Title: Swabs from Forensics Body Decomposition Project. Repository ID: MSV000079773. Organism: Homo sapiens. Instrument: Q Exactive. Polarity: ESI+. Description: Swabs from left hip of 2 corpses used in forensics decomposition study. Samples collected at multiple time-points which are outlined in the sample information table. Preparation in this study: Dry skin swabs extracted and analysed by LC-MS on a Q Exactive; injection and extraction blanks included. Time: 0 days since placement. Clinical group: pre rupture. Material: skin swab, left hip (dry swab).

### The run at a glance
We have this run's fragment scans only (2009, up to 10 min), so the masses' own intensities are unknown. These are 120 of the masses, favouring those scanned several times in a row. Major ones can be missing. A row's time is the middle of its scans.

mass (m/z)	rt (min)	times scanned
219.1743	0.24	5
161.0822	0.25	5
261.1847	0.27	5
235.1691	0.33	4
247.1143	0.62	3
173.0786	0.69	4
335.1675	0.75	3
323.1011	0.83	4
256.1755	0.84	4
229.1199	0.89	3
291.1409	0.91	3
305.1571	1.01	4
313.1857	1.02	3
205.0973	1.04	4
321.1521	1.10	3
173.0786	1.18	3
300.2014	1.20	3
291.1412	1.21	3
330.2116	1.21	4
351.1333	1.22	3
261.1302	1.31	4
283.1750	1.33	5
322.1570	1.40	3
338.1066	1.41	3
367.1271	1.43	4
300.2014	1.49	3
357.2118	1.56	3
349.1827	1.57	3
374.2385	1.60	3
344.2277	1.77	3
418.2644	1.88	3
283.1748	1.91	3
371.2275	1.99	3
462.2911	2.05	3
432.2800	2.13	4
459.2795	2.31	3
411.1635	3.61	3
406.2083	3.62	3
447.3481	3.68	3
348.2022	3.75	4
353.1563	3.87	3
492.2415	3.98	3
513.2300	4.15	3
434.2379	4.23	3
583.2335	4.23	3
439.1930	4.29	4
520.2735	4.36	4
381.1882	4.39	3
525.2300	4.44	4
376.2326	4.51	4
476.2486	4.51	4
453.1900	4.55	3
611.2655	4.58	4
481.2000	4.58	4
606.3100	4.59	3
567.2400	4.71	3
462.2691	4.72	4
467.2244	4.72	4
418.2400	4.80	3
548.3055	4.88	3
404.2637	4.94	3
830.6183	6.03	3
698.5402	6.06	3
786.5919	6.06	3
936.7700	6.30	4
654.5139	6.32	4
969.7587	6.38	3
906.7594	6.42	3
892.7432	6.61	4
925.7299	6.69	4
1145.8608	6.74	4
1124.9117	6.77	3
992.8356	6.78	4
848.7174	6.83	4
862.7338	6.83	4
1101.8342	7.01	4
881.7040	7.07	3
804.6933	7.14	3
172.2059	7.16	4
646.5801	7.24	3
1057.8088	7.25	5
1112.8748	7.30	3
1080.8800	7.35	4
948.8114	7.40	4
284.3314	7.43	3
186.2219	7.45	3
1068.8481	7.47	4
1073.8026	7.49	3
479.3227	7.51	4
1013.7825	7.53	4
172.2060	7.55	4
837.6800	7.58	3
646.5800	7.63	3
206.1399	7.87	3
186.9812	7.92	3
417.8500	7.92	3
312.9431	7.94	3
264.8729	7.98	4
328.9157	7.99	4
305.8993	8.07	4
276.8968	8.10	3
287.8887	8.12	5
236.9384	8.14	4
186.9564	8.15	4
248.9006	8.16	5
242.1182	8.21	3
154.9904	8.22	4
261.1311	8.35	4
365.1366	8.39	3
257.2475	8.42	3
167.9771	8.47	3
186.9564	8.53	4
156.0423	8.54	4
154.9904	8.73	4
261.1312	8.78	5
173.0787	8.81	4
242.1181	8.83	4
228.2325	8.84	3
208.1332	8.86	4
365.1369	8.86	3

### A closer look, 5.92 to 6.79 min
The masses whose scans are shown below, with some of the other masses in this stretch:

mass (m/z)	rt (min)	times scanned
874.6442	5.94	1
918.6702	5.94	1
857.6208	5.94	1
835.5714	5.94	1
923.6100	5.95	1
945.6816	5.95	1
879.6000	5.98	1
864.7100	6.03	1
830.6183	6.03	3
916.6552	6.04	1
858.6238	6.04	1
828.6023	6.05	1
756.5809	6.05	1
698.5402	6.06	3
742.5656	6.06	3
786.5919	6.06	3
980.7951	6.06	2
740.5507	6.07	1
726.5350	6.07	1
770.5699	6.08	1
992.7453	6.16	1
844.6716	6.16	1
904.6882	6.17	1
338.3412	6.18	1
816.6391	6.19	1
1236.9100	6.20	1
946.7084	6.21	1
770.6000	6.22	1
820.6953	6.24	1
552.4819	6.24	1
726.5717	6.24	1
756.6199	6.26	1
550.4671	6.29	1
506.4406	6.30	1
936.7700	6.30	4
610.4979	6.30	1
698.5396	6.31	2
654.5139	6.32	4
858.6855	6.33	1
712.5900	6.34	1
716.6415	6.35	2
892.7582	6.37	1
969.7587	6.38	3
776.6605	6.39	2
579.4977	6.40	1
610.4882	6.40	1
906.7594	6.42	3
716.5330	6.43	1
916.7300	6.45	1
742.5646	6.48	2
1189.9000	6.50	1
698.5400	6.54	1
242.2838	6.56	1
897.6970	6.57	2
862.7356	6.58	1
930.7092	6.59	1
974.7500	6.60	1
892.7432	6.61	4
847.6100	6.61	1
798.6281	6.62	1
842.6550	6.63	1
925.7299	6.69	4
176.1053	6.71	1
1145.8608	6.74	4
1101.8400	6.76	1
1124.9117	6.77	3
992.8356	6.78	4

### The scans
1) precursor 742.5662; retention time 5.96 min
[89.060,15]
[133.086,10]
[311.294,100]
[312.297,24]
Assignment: Tentatively CCCCCCCCCCCCCCCCCC(=O)OCCOCCOCCOCCOCCOCCOCCOCCOCCOCCO or a related isomer (C38H76O12, [M+NH4]+). Estimated probability 0.69.

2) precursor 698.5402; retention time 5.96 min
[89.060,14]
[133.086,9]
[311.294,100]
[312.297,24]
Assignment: Likely CCCCCCCCCCCCCCCCCC(=O)OCCOCCOCCOCCOCCOCCOCCOCCOCCO or a close isomer (C36H72O11, [M+NH4]+). Estimated probability 0.74.

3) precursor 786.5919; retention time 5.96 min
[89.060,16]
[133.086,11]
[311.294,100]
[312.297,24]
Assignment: Tentatively CCCCCCCCCCCCCCCCCC(=O)OCCOCCOCCOCCOCCOCCOCCOCCOCCOCCOCCO or a related isomer (C40H80O13, [M+NH4]+). Estimated probability 0.68.

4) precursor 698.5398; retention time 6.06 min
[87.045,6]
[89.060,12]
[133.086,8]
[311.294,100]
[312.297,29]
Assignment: Likely CCCCCCCCCCCCCCCCCC(=O)OCCOCCOCCOCCOCCOCCOCCOCCOCCO or a close isomer (C36H72O11, [M+NH4]+). Estimated probability 0.74.

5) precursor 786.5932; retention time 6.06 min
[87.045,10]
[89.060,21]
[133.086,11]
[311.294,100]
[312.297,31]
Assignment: Tentatively CCCCCCCCCCCCCCCCCC(=O)OCCOCCOCCOCCOCCOCCOCCOCCOCCOCCOCCO or a related isomer (C40H80O13, [M+NH4]+). Estimated probability 0.68. Class: Fatty Acyls.

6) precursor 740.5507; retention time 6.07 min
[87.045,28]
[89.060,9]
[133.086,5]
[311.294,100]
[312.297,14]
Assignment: Tentatively CCCCCCCCCCCCCCCCCC(=O)OCCOCCOCCOCCOCCOCCOCCOCCOCCOC(C)=O or a related isomer (C38H74O12, [M+NH4]+). Estimated probability 0.66. Class: Fatty Acyls.

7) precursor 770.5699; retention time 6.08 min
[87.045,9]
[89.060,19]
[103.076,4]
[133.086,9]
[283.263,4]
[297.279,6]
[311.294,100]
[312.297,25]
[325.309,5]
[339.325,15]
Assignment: Best ion formula, uncertain: C40H81O13+. What was isolated is the M+1 isotope of that ion. Estimated probability 0.70.

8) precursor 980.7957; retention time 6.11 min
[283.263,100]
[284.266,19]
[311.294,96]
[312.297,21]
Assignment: Tentatively CCCCCCCCCCCCCCCCCC(=O)OCCOCCOCCOCCOCCOCCOCCOCCOCCOCCOC(=O)CCCCCCCCCCCCCCC or a related isomer (C54H106O13, [M+NH4]+). Estimated probability 0.60. Class: Glycerolipids.

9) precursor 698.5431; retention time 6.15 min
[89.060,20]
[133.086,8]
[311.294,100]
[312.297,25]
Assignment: Likely CCCCCCCCCCCCCCCCCC(=O)OCCOCCOCCOCCOCCOCCOCCOCCOCCO or a close isomer (C36H72O11, [M+NH4]+). Estimated probability 0.73.

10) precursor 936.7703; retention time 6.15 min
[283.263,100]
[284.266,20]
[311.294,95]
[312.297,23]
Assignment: Likely CCCCCCCCCCCCCCCCCC(=O)OCCOCCOCCOCCOCCOCCOCCOCCOCCOC(=O)CCCCCCCCCCCCCCC or a close isomer (C52H102O12, [M+NH4]+). Estimated probability 0.75.

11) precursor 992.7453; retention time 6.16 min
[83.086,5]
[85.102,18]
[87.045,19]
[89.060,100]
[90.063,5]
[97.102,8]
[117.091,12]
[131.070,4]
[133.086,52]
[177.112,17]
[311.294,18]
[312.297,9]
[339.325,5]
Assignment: Tentatively CCCCCCCCCCCCCCCCCCOCCOCCOCCOCCOCCOCCOCCOCCOCCOCCOCCOCCOCCOCCOCCOCCO or a related isomer (C50H102O17, [M+NH4]+). Estimated probability 0.52.

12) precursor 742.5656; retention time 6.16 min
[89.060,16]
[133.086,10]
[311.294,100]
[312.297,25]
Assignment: Tentatively CCCCCCCCCCCCCCCCCC(=O)OCCOCCOCCOCCOCCOCCOCCOCCOCCOCCO or a related isomer (C38H76O12, [M+NH4]+). Estimated probability 0.69. Class: Fatty Acyls.

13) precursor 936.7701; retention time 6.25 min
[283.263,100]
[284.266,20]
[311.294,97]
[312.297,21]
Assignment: Likely CCCCCCCCCCCCCCCCCC(=O)OCCOCCOCCOCCOCCOCCOCCOCCOCCOC(=O)CCCCCCCCCCCCCCC or a close isomer (C52H102O12, [M+NH4]+). Estimated probability 0.75.

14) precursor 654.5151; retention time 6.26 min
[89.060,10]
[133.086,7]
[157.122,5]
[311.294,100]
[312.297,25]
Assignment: Likely CCCCCCCCCCCCCCCCCC(=O)OCCOCCOCCOCCOCCOCCOCCOCCO or a close isomer (C34H68O10, [M+NH4]+). Estimated probability 0.73.

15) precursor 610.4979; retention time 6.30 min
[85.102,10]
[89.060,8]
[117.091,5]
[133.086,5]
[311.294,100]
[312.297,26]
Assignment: Small ions: 117.091 C6H13O2+, 89.060 C4H9O2+, 85.102 C6H13+.

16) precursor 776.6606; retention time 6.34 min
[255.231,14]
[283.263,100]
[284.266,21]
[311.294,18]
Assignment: Best ion formula, uncertain: C44H90NO9+. Estimated probability 0.66.
Chance of each structure for C44H86O9 [M+NH4]+: CCCCCCCCCCCCCCCC(=O)OCCOCCOCCOCCOCCOCCOC(=O)CCCCCCCCCCCCCCC, p=0.45; something else, p=0.55

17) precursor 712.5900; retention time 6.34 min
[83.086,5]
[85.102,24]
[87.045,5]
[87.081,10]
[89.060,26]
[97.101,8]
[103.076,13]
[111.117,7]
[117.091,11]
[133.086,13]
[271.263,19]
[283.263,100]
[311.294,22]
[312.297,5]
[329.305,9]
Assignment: Best ion formula, uncertain: C38H82NO10+. A better scan would help confirm this. Estimated probability 0.69.

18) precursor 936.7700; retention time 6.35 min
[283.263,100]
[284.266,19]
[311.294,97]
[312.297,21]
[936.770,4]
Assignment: Likely CCCCCCCCCCCCCCCCCC(=O)OCCOCCOCCOCCOCCOCCOCCOCCOCCOC(=O)CCCCCCCCCCCCCCC or a close isomer (C52H102O12, [M+NH4]+). Estimated probability 0.75. Class: Glycerolipids.

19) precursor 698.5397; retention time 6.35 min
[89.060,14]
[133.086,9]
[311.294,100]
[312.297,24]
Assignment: Likely CCCCCCCCCCCCCCCCCC(=O)OCCOCCOCCOCCOCCOCCOCCOCCOCCO or a close isomer (C36H72O11, [M+NH4]+). Estimated probability 0.74.

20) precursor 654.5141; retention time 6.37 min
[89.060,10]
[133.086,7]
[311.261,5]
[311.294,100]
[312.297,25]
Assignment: Likely CCCCCCCCCCCCCCCCCC(=O)OCCOCCOCCOCCOCCOCCOCCOCCO or a close isomer (C34H68O10, [M+NH4]+). Estimated probability 0.74.

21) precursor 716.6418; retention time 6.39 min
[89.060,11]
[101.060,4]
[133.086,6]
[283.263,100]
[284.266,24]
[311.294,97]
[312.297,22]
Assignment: Likely CCCCCCCCCCCCCCCCCC(=O)OCCOCCOCCOCCOC(=O)CCCCCCCCCCCCCCC or a close isomer (C42H82O7, [M+NH4]+). Estimated probability 0.78.

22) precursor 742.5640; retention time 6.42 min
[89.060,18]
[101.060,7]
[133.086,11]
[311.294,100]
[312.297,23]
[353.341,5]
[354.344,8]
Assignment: Tentatively CCCCCCCCCCCCCCCCCC(=O)OCCOCCOCCOCCOCCOCCOCCOCCOCCOCCO or a related isomer (C38H76O12, [M+NH4]+). Estimated probability 0.67.

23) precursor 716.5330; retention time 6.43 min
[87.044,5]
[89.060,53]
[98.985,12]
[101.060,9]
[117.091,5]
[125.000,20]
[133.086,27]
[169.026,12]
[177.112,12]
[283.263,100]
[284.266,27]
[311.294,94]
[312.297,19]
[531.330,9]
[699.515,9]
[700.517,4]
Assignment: Small ions: 117.091 C6H13O2+, 101.060 C5H9O2+, 89.060 C4H9O2+. Possible markers: 89.060 (polyethylene glycol unit).

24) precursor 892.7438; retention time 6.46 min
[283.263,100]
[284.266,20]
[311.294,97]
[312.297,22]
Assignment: Likely CCCCCCCCCCCCCCCCCC(=O)OCCOCCOCCOCCOCCOCCOCCOCCOC(=O)CCCCCCCCCCCCCCC or a close isomer (C50H98O11, [M+NH4]+). Estimated probability 0.75.

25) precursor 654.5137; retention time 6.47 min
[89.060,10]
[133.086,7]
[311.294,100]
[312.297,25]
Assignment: Likely CCCCCCCCCCCCCCCCCC(=O)OCCOCCOCCOCCOCCOCCOCCOCCO or a close isomer (C34H68O10, [M+NH4]+). Estimated probability 0.74.

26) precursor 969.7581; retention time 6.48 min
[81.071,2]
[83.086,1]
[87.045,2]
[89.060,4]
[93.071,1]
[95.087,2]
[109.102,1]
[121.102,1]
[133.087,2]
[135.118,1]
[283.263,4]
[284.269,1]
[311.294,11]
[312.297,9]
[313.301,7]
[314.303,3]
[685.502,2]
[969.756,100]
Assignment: Small ions: 121.102 C9H13+, 109.102 C8H13+, 89.060 C4H9O2+, 83.086 C6H11+. Possible markers: 89.060 (polyethylene glycol unit).

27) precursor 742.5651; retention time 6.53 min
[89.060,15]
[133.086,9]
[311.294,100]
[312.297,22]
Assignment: Tentatively CCCCCCCCCCCCCCCCCC(=O)OCCOCCOCCOCCOCCOCCOCCOCCOCCOCCO or a related isomer (C38H76O12, [M+NH4]+). Estimated probability 0.69.

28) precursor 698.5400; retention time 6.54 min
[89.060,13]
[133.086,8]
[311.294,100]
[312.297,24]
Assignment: Likely CCCCCCCCCCCCCCCCCC(=O)OCCOCCOCCOCCOCCOCCOCCOCCOCCO or a close isomer (C36H72O11, [M+NH4]+). Estimated probability 0.74.

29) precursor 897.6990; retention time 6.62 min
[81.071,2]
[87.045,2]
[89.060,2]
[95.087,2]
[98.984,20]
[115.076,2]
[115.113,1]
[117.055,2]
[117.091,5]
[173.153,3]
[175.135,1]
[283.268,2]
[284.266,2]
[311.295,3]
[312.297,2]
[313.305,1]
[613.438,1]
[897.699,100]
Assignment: Comes out with scan 24, and the two masses fit one molecule, C50H98O11, as [M+NH4]+ there and [M+Na]+ here. Tentatively CCCCCCCCCCCCCCCCCC(=O)OCCOCCOCCOCCOCCOCCOCCOCCOC(=O)CCCCCCCCCCCCCCC or a related isomer (C50H98O11, [M+Na]+). This ion alone may not settle the call. Estimated probability 0.70.

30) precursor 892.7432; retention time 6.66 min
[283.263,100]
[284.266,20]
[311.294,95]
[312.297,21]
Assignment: Likely CCCCCCCCCCCCCCCCCC(=O)OCCOCCOCCOCCOCCOCCOCCOCCOC(=O)CCCCCCCCCCCCCCC or a close isomer (C50H98O11, [M+NH4]+). Estimated probability 0.75.

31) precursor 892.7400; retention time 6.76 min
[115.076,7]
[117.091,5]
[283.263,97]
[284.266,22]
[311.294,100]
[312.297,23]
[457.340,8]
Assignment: Likely CCCCCCCCCCCCCCCCCC(=O)OCCOCCOCCOCCOCCOCCOCCOCCOC(=O)CCCCCCCCCCCCCCC or a close isomer (C50H98O11, [M+NH4]+). Estimated probability 0.74. Class: Glycerolipids.

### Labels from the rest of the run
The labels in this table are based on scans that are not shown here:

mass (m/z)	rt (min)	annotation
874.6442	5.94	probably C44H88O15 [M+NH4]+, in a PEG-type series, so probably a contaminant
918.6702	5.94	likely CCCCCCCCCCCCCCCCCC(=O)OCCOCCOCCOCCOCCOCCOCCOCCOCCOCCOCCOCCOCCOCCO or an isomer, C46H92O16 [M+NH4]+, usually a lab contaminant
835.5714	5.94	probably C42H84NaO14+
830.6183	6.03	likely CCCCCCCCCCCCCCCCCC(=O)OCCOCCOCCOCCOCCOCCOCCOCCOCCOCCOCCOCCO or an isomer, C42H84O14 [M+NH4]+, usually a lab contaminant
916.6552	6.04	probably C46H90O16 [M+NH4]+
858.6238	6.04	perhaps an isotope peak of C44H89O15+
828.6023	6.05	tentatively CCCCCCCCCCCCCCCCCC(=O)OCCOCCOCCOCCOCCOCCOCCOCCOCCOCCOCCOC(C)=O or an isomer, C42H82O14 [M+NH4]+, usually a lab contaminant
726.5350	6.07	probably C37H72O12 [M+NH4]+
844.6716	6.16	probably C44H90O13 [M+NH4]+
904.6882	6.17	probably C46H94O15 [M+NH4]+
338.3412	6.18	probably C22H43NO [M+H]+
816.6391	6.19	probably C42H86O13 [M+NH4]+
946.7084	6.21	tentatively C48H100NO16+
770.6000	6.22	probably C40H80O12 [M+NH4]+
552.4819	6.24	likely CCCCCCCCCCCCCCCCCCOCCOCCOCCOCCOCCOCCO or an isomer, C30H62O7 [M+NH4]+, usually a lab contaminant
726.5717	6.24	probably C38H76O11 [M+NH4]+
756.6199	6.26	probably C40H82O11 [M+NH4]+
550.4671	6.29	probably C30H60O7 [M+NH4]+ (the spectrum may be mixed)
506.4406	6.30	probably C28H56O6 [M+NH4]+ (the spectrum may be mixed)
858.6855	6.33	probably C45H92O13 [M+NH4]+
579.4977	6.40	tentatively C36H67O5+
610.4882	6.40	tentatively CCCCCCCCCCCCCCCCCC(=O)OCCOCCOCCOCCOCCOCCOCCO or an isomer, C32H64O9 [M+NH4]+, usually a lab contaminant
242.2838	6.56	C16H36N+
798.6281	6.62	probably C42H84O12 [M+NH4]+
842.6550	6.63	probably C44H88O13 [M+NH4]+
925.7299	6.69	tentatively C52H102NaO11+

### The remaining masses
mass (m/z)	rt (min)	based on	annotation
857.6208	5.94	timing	probably [M+H]+ of the molecule that gives 874.6442 (C44H88O15), in a PEG-type series, so probably a contaminant
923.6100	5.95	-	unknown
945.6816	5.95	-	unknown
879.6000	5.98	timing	probably [M+Na]+ of the molecule that gives 874.6442 (C44H88O15), in a PEG-type series, so probably a contaminant
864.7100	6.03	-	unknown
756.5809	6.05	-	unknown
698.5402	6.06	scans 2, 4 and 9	likely CCCCCCCCCCCCCCCCCC(=O)OCCOCCOCCOCCOCCOCCOCCOCCOCCO or an isomer, C36H72O11 [M+NH4]+, usually a lab contaminant
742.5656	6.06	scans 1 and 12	tentatively CCCCCCCCCCCCCCCCCC(=O)OCCOCCOCCOCCOCCOCCOCCOCCOCCOCCO or an isomer, C38H76O12 [M+NH4]+, usually a lab contaminant
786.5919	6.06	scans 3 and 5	tentatively CCCCCCCCCCCCCCCCCC(=O)OCCOCCOCCOCCOCCOCCOCCOCCOCCOCCOCCO or an isomer, C40H80O13 [M+NH4]+, usually a lab contaminant
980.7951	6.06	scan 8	tentatively CCCCCCCCCCCCCCCCCC(=O)OCCOCCOCCOCCOCCOCCOCCOCCOCCOCCOC(=O)CCCCCCCCCCCCCCC or an isomer, C54H106O13 [M+NH4]+, usually a lab contaminant
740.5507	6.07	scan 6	tentatively CCCCCCCCCCCCCCCCCC(=O)OCCOCCOCCOCCOCCOCCOCCOCCOCCOC(C)=O or an isomer, C38H74O12 [M+NH4]+, usually a lab contaminant
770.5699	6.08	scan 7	perhaps an isotope peak of C40H81O13+
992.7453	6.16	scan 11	tentatively CCCCCCCCCCCCCCCCCCOCCOCCOCCOCCOCCOCCOCCOCCOCCOCCOCCOCCOCCOCCOCCOCCO or an isomer, C50H102O17 [M+NH4]+, usually a lab contaminant
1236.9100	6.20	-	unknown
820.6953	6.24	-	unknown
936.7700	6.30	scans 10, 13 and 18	likely CCCCCCCCCCCCCCCCCC(=O)OCCOCCOCCOCCOCCOCCOCCOCCOCCOC(=O)CCCCCCCCCCCCCCC or an isomer, C52H102O12 [M+NH4]+, usually a lab contaminant
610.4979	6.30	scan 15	unknown
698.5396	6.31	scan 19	likely CCCCCCCCCCCCCCCCCC(=O)OCCOCCOCCOCCOCCOCCOCCOCCOCCO or an isomer, C36H72O11 [M+NH4]+, usually a lab contaminant
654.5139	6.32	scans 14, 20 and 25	likely CCCCCCCCCCCCCCCCCC(=O)OCCOCCOCCOCCOCCOCCOCCOCCO or an isomer, C34H68O10 [M+NH4]+, usually a lab contaminant
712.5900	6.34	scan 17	tentatively C38H82NO10+
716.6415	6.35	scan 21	likely CCCCCCCCCCCCCCCCCC(=O)OCCOCCOCCOCCOC(=O)CCCCCCCCCCCCCCC or an isomer, C42H82O7 [M+NH4]+, usually a lab contaminant
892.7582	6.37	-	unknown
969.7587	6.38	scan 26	unknown
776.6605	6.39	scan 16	tentatively C44H90NO9+
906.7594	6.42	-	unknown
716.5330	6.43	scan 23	unknown
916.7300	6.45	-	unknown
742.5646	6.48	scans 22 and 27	tentatively CCCCCCCCCCCCCCCCCC(=O)OCCOCCOCCOCCOCCOCCOCCOCCOCCOCCO or an isomer, C38H76O12 [M+NH4]+, usually a lab contaminant
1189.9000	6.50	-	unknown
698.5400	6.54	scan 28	likely CCCCCCCCCCCCCCCCCC(=O)OCCOCCOCCOCCOCCOCCOCCOCCOCCO or an isomer, C36H72O11 [M+NH4]+, usually a lab contaminant
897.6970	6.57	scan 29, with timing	probably [M+Na]+ of the molecule that gives 892.7432 (C50H98O11), usually a lab contaminant
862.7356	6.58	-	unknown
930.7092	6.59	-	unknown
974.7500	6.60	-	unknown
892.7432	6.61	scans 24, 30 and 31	likely CCCCCCCCCCCCCCCCCC(=O)OCCOCCOCCOCCOCCOCCOCCOCCOC(=O)CCCCCCCCCCCCCCC or an isomer, C50H98O11 [M+NH4]+, usually a lab contaminant
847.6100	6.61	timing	probably [M+Na]+ of the molecule that gives 842.6550 (C44H88O13)
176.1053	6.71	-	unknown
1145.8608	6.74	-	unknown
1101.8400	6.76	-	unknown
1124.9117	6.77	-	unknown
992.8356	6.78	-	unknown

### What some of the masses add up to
- At 5.94 min, 3 masses probably come from one molecule, C44H88O15, in a PEG-type series, so probably a contaminant: 874.6442 [M+NH4]+, 857.6208 [M+H]+ and 879.6000 [M+Na]+.
- At 6.61 min, 2 masses probably come from one molecule, likely CCCCCCCCCCCCCCCCCC(=O)OCCOCCOCCOCCOCCOCCOCCOCCOC(=O)CCCCCCCCCCCCCCC or an isomer (C50H98O11), usually a lab contaminant: 892.7432 [M+NH4]+ and 897.6970 [M+Na]+.
- At 6.63 min, 2 masses probably come from one molecule, C44H88O13: 842.6550 [M+NH4]+ and 847.6100 [M+Na]+.